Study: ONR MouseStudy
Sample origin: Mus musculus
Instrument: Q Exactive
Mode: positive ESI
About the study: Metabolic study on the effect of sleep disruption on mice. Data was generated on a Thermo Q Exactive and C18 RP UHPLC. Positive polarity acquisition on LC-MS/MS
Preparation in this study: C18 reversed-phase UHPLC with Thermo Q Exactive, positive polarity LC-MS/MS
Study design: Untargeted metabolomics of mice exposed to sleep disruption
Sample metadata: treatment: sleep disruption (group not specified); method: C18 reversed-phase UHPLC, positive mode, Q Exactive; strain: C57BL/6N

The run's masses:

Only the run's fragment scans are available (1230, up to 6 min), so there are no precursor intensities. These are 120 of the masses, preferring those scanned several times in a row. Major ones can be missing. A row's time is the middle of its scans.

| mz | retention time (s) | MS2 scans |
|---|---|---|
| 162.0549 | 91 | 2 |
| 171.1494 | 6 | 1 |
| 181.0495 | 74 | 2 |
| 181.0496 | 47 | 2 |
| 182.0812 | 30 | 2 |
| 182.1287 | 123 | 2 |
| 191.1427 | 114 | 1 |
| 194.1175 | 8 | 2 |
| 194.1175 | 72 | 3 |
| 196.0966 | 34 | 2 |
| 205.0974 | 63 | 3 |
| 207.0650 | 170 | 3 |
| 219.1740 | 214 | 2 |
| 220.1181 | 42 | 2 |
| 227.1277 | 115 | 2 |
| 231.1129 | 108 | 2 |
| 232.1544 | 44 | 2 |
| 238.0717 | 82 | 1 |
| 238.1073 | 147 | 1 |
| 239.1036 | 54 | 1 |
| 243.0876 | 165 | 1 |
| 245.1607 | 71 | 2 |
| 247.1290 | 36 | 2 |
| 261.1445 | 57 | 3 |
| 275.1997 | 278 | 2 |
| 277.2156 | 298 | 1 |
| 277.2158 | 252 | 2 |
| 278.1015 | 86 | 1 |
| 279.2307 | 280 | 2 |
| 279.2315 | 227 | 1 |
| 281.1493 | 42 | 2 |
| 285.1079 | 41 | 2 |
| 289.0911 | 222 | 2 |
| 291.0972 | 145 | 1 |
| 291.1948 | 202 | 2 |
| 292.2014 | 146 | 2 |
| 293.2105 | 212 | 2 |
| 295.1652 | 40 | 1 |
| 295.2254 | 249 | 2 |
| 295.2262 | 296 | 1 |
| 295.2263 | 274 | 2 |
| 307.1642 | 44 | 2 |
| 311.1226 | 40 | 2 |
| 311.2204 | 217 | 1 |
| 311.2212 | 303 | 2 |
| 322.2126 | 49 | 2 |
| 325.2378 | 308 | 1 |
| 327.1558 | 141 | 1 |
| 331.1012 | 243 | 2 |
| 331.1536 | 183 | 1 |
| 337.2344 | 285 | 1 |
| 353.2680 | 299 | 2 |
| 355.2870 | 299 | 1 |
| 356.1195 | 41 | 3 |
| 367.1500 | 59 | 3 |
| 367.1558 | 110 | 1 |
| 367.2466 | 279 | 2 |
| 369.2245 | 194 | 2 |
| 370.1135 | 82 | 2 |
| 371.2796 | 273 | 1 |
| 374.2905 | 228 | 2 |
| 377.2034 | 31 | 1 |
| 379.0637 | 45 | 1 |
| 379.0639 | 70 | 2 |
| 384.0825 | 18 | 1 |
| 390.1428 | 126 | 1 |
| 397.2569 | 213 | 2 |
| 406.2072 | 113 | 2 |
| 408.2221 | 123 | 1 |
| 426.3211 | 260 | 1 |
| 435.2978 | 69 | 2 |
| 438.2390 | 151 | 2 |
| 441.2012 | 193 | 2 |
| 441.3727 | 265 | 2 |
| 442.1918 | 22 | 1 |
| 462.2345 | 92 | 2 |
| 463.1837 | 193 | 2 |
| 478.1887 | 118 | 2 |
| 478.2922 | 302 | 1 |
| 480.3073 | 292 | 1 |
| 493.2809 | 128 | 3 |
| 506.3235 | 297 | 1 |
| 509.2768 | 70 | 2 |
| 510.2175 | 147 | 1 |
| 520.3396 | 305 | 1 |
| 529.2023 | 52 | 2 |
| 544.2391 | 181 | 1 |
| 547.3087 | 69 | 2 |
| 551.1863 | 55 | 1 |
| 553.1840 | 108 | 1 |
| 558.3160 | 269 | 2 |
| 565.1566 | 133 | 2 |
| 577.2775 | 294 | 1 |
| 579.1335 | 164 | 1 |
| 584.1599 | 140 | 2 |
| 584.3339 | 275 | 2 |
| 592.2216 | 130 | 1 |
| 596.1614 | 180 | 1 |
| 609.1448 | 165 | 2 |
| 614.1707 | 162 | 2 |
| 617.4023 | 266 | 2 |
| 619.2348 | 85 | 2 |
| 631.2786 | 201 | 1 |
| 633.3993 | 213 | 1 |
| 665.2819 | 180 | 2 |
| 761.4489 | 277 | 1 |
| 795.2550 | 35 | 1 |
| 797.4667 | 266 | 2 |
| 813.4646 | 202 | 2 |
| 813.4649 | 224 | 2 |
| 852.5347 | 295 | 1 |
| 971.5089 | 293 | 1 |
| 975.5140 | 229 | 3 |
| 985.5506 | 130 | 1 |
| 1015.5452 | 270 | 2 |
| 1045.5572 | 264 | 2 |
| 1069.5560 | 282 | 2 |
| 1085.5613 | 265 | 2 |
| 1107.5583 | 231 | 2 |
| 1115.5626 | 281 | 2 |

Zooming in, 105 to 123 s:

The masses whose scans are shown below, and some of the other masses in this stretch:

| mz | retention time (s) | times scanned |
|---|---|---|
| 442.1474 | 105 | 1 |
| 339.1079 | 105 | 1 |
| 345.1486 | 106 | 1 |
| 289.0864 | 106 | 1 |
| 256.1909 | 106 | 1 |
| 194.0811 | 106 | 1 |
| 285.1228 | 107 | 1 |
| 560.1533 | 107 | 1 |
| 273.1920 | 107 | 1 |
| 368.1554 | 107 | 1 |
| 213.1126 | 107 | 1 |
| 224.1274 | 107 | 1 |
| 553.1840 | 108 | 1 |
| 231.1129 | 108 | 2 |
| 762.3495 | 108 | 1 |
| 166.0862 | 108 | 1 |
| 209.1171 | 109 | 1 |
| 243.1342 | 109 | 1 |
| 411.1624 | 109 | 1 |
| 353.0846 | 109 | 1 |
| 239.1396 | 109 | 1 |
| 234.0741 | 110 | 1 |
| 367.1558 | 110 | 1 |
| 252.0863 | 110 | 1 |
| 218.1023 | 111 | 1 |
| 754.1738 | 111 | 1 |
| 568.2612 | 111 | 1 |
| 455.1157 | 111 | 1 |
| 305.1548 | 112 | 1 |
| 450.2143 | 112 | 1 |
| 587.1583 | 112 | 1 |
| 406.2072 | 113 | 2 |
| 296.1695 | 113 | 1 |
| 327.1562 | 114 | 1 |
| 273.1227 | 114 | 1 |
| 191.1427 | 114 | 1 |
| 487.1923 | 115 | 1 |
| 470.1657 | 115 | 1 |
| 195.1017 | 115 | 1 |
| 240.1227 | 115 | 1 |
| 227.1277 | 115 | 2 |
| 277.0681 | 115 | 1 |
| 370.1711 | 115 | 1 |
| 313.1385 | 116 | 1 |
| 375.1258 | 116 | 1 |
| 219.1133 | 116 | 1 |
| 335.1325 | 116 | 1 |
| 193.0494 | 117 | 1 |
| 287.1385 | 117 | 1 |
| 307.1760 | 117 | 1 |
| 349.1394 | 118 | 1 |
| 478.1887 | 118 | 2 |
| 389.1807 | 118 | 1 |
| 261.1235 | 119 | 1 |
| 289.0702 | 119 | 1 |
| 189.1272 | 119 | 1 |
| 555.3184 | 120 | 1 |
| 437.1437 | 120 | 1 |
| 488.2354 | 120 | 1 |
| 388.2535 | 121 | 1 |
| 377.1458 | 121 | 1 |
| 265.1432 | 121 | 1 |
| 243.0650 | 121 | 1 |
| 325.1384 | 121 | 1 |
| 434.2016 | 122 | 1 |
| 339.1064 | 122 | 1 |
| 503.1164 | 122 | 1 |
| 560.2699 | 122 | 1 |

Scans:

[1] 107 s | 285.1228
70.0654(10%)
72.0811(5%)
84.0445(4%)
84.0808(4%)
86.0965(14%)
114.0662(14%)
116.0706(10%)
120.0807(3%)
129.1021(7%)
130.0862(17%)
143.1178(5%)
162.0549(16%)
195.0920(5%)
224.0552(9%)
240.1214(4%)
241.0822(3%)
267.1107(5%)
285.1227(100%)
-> Ion formula probably C16H17N2O3+. A better scan would help confirm this. Confidence 0.88.
Peaks: 285.1227: precursor | 195.0920: C13H11N2+ (loss of C3H6O3) | 162.0549: C9H8NO2+ | 130.0862: C6H12NO2+ | 120.0807: C8H10N+ | 116.0706: C5H10NO2+ | 84.0808: C5H10N+ | 84.0445: C4H6NO+ | 72.0811: C4H10N+ | 70.0654: C4H8N+

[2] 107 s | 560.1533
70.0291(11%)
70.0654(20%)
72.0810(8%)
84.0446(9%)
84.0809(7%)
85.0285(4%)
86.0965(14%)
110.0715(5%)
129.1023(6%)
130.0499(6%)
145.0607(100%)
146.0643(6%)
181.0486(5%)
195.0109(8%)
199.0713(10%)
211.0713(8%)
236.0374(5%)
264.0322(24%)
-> By mass alone: 145.0607 C5H9N2O3+, 130.0499 C5H8NO3+, 86.0965 C5H12N+, 84.0809 C5H10N+, 84.0446 C4H6NO+, 72.0810 C4H10N+, 70.0654 C4H8N+, 70.0291 C3H4NO+. Often a marker: 70.0654 (proline immonium); isomers are possible. Candidate ion formulas, none certain: C22H30N3O12S+ 0.10.

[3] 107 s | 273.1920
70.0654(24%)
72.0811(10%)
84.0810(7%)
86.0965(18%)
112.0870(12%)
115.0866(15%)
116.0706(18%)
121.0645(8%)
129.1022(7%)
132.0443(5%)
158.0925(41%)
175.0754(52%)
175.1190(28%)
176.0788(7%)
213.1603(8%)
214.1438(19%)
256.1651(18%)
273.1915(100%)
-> [M+H]+ of C12H24N4O3; a weak lead is Arg-C6:0, CCCCCC(=O)NC(CCCNC(=N)N)C(=O)O or something close to it. The candidate was generated in silico. Confidence 0.63. Class: Carboxylic acids and derivatives.
Peaks: 273.1915: precursor | 256.1651: C12H22N3O3+ (loss of NH3) | 214.1438: C11H20NO3+ (loss of CH5N3) | 213.1603: C11H21N2O2+ (loss of CH4N2O) | 175.1190: C6H15N4O2+ (loss of C6H10O) | 158.0925: C6H12N3O2+ | 132.0443: C8H6NO+ | 129.1022: C6H13N2O+ | 121.0645: C8H9O+ | 116.0706: C5H10NO2+ | 115.0866: C5H11N2O+ | 112.0870: C5H10N3+ | 86.0965: C5H12N+ | 84.0810: C5H10N+ | 72.0811: C4H10N+ | 70.0654: C4H8N+

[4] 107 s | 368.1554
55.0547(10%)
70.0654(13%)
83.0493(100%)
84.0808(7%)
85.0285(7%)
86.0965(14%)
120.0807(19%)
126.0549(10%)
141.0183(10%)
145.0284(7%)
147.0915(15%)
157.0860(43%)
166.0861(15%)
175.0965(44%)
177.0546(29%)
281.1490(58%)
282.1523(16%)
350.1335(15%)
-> By mass alone: 147.0915 C9H11N2+, 120.0807 C8H10N+, 86.0965 C5H12N+, 85.0285 C4H5O2+, 84.0808 C5H10N+, 70.0654 C4H8N+, 55.0547 C4H7+. Often a marker: 120.0807 (phenylalanine immonium); isomers are possible.

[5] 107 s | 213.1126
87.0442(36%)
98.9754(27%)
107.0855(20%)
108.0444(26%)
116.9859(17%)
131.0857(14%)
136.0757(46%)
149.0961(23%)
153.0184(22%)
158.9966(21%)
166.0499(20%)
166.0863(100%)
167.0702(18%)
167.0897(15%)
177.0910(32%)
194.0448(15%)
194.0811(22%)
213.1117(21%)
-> Ion formula probably C11H17O4+. Some main peaks are unassigned, so the spectrum may be mixed.

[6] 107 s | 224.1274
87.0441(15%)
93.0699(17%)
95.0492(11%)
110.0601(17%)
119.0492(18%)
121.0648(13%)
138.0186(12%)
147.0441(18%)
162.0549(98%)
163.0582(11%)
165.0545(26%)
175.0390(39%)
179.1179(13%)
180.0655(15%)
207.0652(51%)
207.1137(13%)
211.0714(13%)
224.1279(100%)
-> Ion formula probably C12H18NO3+. Confidence 0.79.
Peaks: 224.1279: precursor | 180.0655: C9H10NO3+ (loss of C3H8) | 165.0545: C9H9O3+ (loss of C3H9N) | 162.0549: C9H8NO2+ | 147.0441: C9H7O2+ | 138.0186: C6H4NO3+ (loss of C6H14) | 121.0648: C8H9O+ | 119.0492: C8H7O+ | 110.0601: C6H8NO+ | 95.0492: C6H7O+ | 93.0699: C7H9+ | 87.0441: C4H7O2+

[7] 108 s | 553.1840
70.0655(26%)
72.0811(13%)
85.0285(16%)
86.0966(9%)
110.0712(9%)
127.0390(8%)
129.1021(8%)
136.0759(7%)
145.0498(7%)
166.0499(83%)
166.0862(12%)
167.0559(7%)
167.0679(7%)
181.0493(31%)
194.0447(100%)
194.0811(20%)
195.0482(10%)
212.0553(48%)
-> Likely formula C21H29NO15 ([M+NH4]+, ion C21H33N2O15+). A better scan would help confirm this. Confidence 0.74.
Chance of each structure for C21H29NO15 [M+NH4]+: DIBOA dihexose, COc1ccc2c(c1)OC(OC1OC(CO)C(O)C(OC3OC(CO)C(O)C(O)C3O)C1O)C(=O)N2O: 19% | COc1ccc2c(c1)OC(OC1OC(CO)C(O)C(O)C1O)C(=O)N2OC1OC(CO)C(O)C(O)C1O: 9% | COc1ccc2c(c1)OC(OC1OC(COC3OC(CO)C(O)C(O)C3O)C(O)C(O)C1O)C(=O)N2O (in silico): 4% | not listed: 68%
Peaks: 212.0553: C9H10NO5+ | 194.0811: C10H12NO3+ | 194.0447: C9H8NO4+ | 181.0493: C9H9O4+ | 166.0862: C9H12NO2+ | 166.0499: C8H8NO3+ | 145.0498: C6H9O4+ | 136.0759: C8H10NO+ | 129.1021: C6H13N2O+ | 127.0390: C6H7O3+ | 86.0966: C5H12N+ | 85.0285: C4H5O2+ | 72.0811: C4H10N+ | 70.0655: C4H8N+

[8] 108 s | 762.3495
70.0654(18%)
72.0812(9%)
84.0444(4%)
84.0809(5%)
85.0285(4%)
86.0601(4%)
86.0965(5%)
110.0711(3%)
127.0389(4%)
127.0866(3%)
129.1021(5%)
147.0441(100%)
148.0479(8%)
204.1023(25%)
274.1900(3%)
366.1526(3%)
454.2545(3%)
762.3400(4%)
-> Likely formula C37H51N3O14 ([M+H]+, ion C37H52N3O14+). Confidence 0.82.
Chance of each structure for C37H51N3O14 [M+H]+: O=C(C=Cc1ccc(OC2OC(CO)C(O)C(O)C2O)cc1)NCCCCNCCCNC(=O)C=Cc1ccc(OC2OC(CO)C(O)C(O)C2O)cc1 (in silico): 13% | not listed: 87%
Peaks: 762.3400: precursor | 204.1023: C12H14NO2+ | 147.0441: C9H7O2+ | 129.1021: C6H13N2O+ | 86.0965: C5H12N+ | 86.0601: C4H8NO+ | 85.0285: C4H5O2+ | 84.0809: C5H10N+ | 72.0812: C4H10N+ | 70.0654: C4H8N+

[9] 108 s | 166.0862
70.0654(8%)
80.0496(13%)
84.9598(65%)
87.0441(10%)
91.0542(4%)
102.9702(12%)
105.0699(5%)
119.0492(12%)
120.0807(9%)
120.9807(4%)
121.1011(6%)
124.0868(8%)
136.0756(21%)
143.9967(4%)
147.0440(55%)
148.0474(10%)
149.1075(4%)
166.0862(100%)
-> Ion formula probably C9H12NO2+.

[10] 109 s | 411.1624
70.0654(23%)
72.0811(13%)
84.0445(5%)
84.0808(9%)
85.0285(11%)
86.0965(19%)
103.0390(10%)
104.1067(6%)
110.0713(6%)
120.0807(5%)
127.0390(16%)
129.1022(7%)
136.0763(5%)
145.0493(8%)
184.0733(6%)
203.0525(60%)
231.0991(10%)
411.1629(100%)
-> Losses from the precursor: C6H12O6 to 231.0991. By mass alone: 136.0763 C8H10NO+, 120.0807 C8H10N+, 104.1067 C5H14NO+, 103.0390 C4H7O3+, 86.0965 C5H12N+, 85.0285 C4H5O2+, 84.0808 C5H10N+, 84.0445 C4H6NO+, 72.0811 C4H10N+, 70.0654 C4H8N+. Often a marker: 70.0654 (proline immonium); isomers are possible.

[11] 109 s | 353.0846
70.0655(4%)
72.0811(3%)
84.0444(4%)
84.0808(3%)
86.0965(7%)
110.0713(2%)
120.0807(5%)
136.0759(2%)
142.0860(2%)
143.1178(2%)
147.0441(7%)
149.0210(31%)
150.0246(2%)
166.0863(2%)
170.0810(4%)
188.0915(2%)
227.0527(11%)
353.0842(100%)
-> By mass alone: 136.0759 C8H10NO+, 120.0807 C8H10N+, 86.0965 C5H12N+, 84.0808 C5H10N+, 84.0444 C4H6NO+, 72.0811 C4H10N+, 70.0655 C4H8N+. Often a marker: 86.0965 (leucine or isoleucine immonium); isomers are possible. Candidate ion formulas, none certain: C10H18N4O8P+ 0.09.

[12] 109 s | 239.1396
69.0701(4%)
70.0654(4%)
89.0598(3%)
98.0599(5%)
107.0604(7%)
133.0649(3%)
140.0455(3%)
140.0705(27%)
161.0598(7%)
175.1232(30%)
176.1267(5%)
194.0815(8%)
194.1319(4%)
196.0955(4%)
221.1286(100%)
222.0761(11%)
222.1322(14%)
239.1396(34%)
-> Likely formula C12H18N2O3 ([M+H]+, ion C12H19N2O3+). Confidence 0.79.
Peaks: 239.1396: precursor | 221.1286: C12H17N2O2+ (loss of H2O) | 194.0815: C10H12NO3+ (loss of C2H7N) | 175.1232: C11H15N2+ (loss of CH2O2 + H2O) | 161.0598: C10H9O2+ | 140.0705: C7H10NO2+ (loss of C5H9NO) | 107.0604: C6H7N2+ | 98.0599: C5H8NO+

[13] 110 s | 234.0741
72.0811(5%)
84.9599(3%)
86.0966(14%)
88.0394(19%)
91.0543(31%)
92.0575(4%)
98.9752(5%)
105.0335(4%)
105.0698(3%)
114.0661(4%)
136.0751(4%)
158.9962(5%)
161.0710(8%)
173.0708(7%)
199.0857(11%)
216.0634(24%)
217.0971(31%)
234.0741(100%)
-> Ion formula probably C10H13NNaO4+. The call may need more than this one scan.

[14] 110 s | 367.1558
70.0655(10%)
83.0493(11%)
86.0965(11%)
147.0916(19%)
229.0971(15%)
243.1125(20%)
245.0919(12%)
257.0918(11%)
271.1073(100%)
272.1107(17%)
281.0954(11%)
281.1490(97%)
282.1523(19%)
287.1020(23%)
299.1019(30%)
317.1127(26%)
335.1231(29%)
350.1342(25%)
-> By mass alone: 147.0916 C9H11N2+, 86.0965 C5H12N+, 70.0655 C4H8N+.

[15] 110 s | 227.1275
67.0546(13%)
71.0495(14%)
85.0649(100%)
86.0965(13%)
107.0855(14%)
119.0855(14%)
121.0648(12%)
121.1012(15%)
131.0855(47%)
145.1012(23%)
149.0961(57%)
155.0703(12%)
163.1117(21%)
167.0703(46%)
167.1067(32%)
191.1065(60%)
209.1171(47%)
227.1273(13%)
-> Losses from the precursor: H2O to 209.1171, 2 H2O to 191.1065, C2H4O2 to 167.1067, CH2O2 + H2O to 163.1117. By mass alone: 121.1012 C9H13+, 119.0855 C9H11+, 107.0855 C8H11+, 86.0965 C5H12N+, 71.0495 C4H7O+, 67.0546 C5H7+.

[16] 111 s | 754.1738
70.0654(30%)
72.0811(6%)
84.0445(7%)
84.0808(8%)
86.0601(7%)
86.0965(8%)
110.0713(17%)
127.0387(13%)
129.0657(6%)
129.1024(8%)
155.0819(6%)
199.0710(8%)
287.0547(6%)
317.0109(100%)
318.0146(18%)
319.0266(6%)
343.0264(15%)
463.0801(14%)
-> By mass alone: 129.0657 C5H9N2O2+, 86.0965 C5H12N+, 86.0601 C4H8NO+, 84.0808 C5H10N+, 84.0445 C4H6NO+, 72.0811 C4H10N+, 70.0654 C4H8N+. Often a marker: 70.0654 (proline immonium); isomers are possible.

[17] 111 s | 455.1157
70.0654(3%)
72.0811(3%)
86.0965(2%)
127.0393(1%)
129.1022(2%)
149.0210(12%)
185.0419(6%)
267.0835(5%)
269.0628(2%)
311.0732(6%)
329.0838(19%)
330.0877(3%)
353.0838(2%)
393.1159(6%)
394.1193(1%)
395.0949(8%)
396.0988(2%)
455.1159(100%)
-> Losses from the precursor: C2H4O2 to 395.0949. By mass alone: 127.0393 C6H7O3+, 86.0965 C5H12N+, 72.0811 C4H10N+, 70.0654 C4H8N+. Often a marker: 70.0654 (proline immonium); isomers are possible.

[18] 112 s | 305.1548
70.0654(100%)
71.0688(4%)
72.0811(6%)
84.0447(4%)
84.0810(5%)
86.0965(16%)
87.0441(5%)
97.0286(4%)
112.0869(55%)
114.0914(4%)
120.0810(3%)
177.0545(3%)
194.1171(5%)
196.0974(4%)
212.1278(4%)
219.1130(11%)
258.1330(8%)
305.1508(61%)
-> By mass alone: 86.0965 C5H12N+, 84.0810 C5H10N+, 72.0811 C4H10N+, 70.0654 C4H8N+. Often a marker: 86.0965 (leucine or isoleucine immonium), 70.0654 (proline immonium); isomers are possible.

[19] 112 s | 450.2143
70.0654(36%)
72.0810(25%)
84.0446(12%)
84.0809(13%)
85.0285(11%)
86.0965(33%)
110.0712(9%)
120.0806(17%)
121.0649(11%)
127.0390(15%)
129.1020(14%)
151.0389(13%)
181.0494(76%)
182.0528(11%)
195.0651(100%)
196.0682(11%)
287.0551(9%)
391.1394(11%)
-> Losses from the precursor: C3H9N to 391.1394. By mass alone: 120.0806 C8H10N+, 86.0965 C5H12N+, 85.0285 C4H5O2+, 84.0809 C5H10N+, 84.0446 C4H6NO+, 72.0810 C4H10N+, 70.0654 C4H8N+. Often a marker: 120.0806 (phenylalanine immonium), 86.0965 (leucine or isoleucine immonium), 70.0654 (proline immonium); isomers are possible.

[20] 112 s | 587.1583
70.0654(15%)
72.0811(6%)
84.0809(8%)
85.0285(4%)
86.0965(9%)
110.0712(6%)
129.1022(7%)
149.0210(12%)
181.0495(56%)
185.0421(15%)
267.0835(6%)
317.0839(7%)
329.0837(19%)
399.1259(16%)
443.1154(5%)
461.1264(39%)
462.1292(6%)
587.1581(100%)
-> By mass alone: 86.0965 C5H12N+, 85.0285 C4H5O2+, 84.0809 C5H10N+, 72.0811 C4H10N+, 70.0654 C4H8N+. Often a marker: 86.0965 (leucine or isoleucine immonium), 70.0654 (proline immonium); isomers are possible.

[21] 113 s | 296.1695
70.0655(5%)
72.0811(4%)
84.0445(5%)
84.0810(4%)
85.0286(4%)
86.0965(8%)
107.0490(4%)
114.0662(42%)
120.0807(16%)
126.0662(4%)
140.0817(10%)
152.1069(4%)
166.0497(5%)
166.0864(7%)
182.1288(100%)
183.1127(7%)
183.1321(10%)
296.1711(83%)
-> Ion formula probably C12H26NO7+. The call may need more than this one scan.

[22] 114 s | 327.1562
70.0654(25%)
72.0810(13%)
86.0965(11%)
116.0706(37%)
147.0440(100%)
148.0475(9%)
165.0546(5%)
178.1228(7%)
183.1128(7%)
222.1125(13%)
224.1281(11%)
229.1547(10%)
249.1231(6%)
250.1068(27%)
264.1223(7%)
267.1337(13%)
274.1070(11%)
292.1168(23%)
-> By mass alone: 116.0706 C5H10NO2+, 86.0965 C5H12N+, 72.0810 C4H10N+, 70.0654 C4H8N+. Often a marker: 70.0654 (proline immonium); isomers are possible.

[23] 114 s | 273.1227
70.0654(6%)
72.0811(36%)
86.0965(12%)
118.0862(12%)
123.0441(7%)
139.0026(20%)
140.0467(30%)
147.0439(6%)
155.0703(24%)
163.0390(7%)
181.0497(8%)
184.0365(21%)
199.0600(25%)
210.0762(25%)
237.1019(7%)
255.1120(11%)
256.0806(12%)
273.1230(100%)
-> Likely formula C15H16N2O3 ([M+H]+, ion C15H17N2O3+). A better scan would help confirm this. Confidence 0.90.
Peaks: 273.1230: precursor | 255.1120: C15H15N2O2+ (loss of H2O) | 237.1019: C15H13N2O+ (loss of 2 H2O) | 163.0390: C9H7O3+ | 155.0703: C8H11O3+ | 147.0439: C9H7O2+ | 140.0467: C7H8O3+• | 123.0441: C7H7O2+ | 118.0862: C5H12NO2+ | 86.0965: C5H12N+ | 72.0811: C4H10N+ | 70.0654: C4H8N+

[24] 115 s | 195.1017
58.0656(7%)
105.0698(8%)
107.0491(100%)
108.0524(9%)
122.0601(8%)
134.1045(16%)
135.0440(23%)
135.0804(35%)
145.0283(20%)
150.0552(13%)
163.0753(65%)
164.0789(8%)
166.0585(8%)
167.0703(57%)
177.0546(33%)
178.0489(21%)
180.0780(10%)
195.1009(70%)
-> Likely formula C11H14O3 ([M+H]+, ion C11H15O3+). Confidence 0.71.
Chance of each structure for C11H14O3 [M+H]+: 2,6-Dimethoxy-4-(1-propenyl)phenol, CC=Cc1cc(OC)c(O)c(OC)c1: 25% | not listed: 75%
Peaks: 195.1009: precursor | 180.0780: C10H12O3+• | 167.0703: C9H11O3+ (loss of C2H4) | 163.0753: C10H11O2+ (loss of CH4O) | 135.0804: C9H11O+ (loss of C2H4O2) | 135.0440: C8H7O2+ (loss of C3H8O) | 107.0491: C7H7O+ (loss of C4H8O2) | 105.0698: C8H9+ (loss of C3H6O3)

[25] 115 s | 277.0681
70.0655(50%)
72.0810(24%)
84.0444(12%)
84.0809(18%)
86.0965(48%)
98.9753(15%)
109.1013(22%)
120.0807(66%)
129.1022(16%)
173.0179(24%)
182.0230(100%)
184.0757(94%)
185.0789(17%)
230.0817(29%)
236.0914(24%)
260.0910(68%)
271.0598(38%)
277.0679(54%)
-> By mass alone: 109.1013 C8H13+, 86.0965 C5H12N+, 84.0809 C5H10N+, 84.0444 C4H6NO+, 72.0810 C4H10N+, 70.0655 C4H8N+. Often a marker: 84.0809 (lysine or pipecolate immonium), 70.0655 (proline immonium); isomers are possible.

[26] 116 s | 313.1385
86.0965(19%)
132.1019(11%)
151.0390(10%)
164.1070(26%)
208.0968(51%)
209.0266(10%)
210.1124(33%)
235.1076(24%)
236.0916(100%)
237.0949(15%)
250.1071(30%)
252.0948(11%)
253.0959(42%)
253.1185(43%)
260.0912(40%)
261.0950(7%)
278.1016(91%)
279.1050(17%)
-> Ion formula probably C14H21N2O6+. Confidence 0.76.
Peaks: 278.1016: C14H16NO5+ (loss of H2O + NH3) | 260.0912: C14H14NO4+ (loss of 2 H2O + NH3) | 253.1185: C12H17N2O4+ (loss of C2H4O2) | 253.0959: C12H15NO5+• | 250.1071: C13H16NO4+ (loss of CH5NO2) | 236.0916: C12H14NO4+ (loss of C2H7NO2) | 235.1076: C12H15N2O3+ (loss of C2H6O3) | 210.1124: C11H16NO3+ | 208.0968: C11H14NO3+ | 164.1070: C10H14NO+ | 151.0390: C8H7O3+ | 132.1019: C6H14NO2+ | 86.0965: C5H12N+

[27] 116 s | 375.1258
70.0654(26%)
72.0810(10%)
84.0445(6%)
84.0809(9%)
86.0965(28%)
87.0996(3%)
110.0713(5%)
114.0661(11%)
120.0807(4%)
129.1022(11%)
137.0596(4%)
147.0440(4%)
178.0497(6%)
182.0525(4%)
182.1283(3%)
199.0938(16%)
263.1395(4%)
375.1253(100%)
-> Losses from the precursor: C6H8O6 to 199.0938. By mass alone: 120.0807 C8H10N+, 86.0965 C5H12N+, 84.0809 C5H10N+, 84.0445 C4H6NO+, 72.0810 C4H10N+, 70.0654 C4H8N+. Often a marker: 120.0807 (phenylalanine immonium), 86.0965 (leucine or isoleucine immonium), 84.0809 (lysine or pipecolate immonium); isomers are possible.

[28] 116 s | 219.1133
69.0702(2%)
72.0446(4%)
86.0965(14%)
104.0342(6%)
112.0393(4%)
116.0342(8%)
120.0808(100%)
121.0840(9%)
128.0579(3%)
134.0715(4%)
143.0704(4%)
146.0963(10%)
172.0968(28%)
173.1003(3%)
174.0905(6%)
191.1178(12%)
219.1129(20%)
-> Ion formula probably C12H15N2O2+. Confidence 0.54.
Chance of each structure for C12H14N2O2 [M+H]+: Cyclo(L-Phe-Ala), CC1NC(=O)C(Cc2ccccc2)NC1=O: 29% | not listed: 71%
Peaks: 219.1129: precursor | 191.1178: C11H15N2O+ (loss of CO) | 174.0905: C11H12NO+ (loss of CH3NO) | 146.0963: C10H12N+ (loss of C2H3NO2) | 120.0808: C8H10N+ (loss of C4H5NO2)

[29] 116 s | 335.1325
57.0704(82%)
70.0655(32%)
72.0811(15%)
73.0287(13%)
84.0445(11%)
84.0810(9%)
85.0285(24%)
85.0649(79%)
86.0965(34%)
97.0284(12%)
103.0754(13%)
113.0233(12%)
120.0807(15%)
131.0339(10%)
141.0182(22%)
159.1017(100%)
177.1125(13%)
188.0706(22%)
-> Losses from the precursor: C6H8O6 to 159.1017. By mass alone: 120.0807 C8H10N+, 113.0233 C5H5O3+, 86.0965 C5H12N+, 85.0285 C4H5O2+, 84.0810 C5H10N+, 84.0445 C4H6NO+, 73.0287 C3H5O2+, 72.0811 C4H10N+, 70.0655 C4H8N+, 57.0704 C4H9+. Often a marker: 86.0965 (leucine or isoleucine immonium), 70.0655 (proline immonium); isomers are possible. Candidate ion formulas, none certain: C15H19N4O5+ 0.09.

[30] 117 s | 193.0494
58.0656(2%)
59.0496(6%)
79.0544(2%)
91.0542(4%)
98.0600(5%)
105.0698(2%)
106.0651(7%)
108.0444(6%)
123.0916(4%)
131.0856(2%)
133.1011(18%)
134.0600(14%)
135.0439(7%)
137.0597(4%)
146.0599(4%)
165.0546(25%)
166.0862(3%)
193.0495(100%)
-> Ion formula C10H9O4+; adduct and structure open.

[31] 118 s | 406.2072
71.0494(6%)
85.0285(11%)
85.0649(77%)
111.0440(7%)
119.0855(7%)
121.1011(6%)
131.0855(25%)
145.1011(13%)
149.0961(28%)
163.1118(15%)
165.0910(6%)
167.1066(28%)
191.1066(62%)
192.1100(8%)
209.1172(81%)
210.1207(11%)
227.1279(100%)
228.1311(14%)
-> [M+NH4]+ of C18H28O9. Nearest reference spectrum 12:4+3O fatty acyl hexoside, O=C(O)CC1CCC(=O)C1CC=CCCOC1OC(CO)C(O)C(O)C1O; the fit is partial, so an isomer is as likely.
Peaks: 227.1279: C12H19O4+ | 209.1172: C12H17O3+ | 191.1066: C12H15O2+ | 167.1066: C10H15O2+ | 165.0910: C10H13O2+ | 163.1118: C11H15O+ | 149.0961: C10H13O+ | 145.1011: C11H13+ | 131.0855: C10H11+ | 121.1011: C9H13+ | 119.0855: C9H11+ | 111.0440: C6H7O2+ | 85.0649: C5H9O+ | 85.0285: C4H5O2+ | 71.0494: C4H7O+

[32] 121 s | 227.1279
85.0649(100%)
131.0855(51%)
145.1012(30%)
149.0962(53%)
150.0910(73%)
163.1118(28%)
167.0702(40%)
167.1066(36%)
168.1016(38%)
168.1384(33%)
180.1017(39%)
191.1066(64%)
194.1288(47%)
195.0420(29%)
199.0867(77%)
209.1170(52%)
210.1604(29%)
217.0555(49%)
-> Losses from the precursor: H2O to 209.1170, 2 H2O to 191.1066, C2H4O2 to 167.1066, CH2O2 + H2O to 163.1118.

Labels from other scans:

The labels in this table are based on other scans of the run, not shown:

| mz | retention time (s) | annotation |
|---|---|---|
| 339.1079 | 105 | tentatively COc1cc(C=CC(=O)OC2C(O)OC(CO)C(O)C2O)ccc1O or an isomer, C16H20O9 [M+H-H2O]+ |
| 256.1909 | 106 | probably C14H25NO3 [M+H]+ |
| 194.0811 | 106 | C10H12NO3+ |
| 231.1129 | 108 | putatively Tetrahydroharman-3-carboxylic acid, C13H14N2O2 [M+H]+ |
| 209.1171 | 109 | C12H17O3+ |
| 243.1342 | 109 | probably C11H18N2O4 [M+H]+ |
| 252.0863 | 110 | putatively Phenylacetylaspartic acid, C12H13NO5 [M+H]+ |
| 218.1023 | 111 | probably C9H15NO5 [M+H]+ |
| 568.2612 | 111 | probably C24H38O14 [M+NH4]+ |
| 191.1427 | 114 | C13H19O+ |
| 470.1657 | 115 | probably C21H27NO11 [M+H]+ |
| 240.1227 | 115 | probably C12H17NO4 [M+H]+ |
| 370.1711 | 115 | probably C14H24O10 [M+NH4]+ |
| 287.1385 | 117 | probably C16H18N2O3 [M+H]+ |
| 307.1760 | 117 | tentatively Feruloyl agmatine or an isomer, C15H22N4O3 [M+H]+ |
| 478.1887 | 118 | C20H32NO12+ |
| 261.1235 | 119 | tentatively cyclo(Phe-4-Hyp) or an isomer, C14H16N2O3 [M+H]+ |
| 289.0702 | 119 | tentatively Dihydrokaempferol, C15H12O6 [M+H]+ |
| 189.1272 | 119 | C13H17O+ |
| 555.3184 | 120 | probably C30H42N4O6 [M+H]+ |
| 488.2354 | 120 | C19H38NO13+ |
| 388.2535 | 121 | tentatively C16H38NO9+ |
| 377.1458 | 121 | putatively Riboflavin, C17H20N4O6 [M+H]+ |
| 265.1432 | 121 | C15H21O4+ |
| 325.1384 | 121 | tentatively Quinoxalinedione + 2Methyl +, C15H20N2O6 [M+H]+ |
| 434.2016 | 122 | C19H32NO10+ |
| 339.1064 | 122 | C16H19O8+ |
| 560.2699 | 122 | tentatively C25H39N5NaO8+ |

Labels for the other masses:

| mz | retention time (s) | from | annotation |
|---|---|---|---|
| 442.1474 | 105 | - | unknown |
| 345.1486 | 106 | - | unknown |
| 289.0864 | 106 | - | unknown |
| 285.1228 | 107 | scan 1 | tentatively C16H17N2O3+ |
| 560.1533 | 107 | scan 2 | unknown |
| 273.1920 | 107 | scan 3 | tentatively Arg-C6:0 or an isomer, C12H24N4O3 [M+H]+ |
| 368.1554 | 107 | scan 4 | unknown |
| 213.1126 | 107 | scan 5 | tentatively C11H17O4+ (the spectrum may be mixed) |
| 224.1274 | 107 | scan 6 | tentatively C12H18NO3+ |
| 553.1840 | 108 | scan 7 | probably C21H29NO15 [M+NH4]+ |
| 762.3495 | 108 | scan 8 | probably C37H51N3O14 [M+H]+ |
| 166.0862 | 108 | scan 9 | tentatively C9H12NO2+ |
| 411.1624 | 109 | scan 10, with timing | probably [M+Na]+ of the molecule that gives 406.2072 (tentatively 12:4+3O fatty acyl hexoside or an isomer) |
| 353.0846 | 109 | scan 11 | unknown |
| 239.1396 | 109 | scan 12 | probably C12H18N2O3 [M+H]+ |
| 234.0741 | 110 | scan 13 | tentatively C10H13NNaO4+ |
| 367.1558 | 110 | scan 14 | unknown |
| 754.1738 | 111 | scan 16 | unknown |
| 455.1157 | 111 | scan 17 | unknown |
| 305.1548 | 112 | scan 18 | unknown |
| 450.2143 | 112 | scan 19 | unknown |
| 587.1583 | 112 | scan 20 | unknown |
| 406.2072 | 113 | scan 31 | tentatively 12:4+3O fatty acyl hexoside or an isomer, C18H28O9 [M+NH4]+ |
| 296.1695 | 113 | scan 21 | tentatively C12H26NO7+ |
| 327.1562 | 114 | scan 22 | unknown |
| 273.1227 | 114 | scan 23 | probably C15H16N2O3 [M+H]+ |
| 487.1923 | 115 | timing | probably [M+NH4]+ of the molecule that gives 470.1657 (C21H27NO11) |
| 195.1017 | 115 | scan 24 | probably C11H14O3 [M+H]+ |
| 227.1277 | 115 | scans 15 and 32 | unknown |
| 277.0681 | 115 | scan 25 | unknown |
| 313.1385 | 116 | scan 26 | tentatively C14H21N2O6+ |
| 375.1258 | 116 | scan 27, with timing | probably [M+Na]+ of the molecule that gives 370.1711 (C14H24O10) |
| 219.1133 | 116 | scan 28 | tentatively C12H15N2O2+ |
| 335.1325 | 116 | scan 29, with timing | probably [M+H-H2O]+ of the molecule that gives 370.1711 (C14H24O10) |
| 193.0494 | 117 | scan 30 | probably C10H9O4+ |
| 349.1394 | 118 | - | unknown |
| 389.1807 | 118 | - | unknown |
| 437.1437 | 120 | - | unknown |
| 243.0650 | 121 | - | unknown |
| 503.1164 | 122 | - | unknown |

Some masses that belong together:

- At 113 s, 2 masses probably come from one molecule, tentatively 12:4+3O fatty acyl hexoside or an isomer (C18H28O9): 406.2072 [M+NH4]+ and 411.1624 [M+Na]+.
- At 115 s, 2 masses probably come from one molecule, C21H27NO11: 470.1657 [M+H]+ and 487.1923 [M+NH4]+.
- At 115 s, 3 masses probably come from one molecule, C14H24O10: 370.1711 [M+NH4]+, 375.1258 [M+Na]+ and 335.1325 [M+H-H2O]+.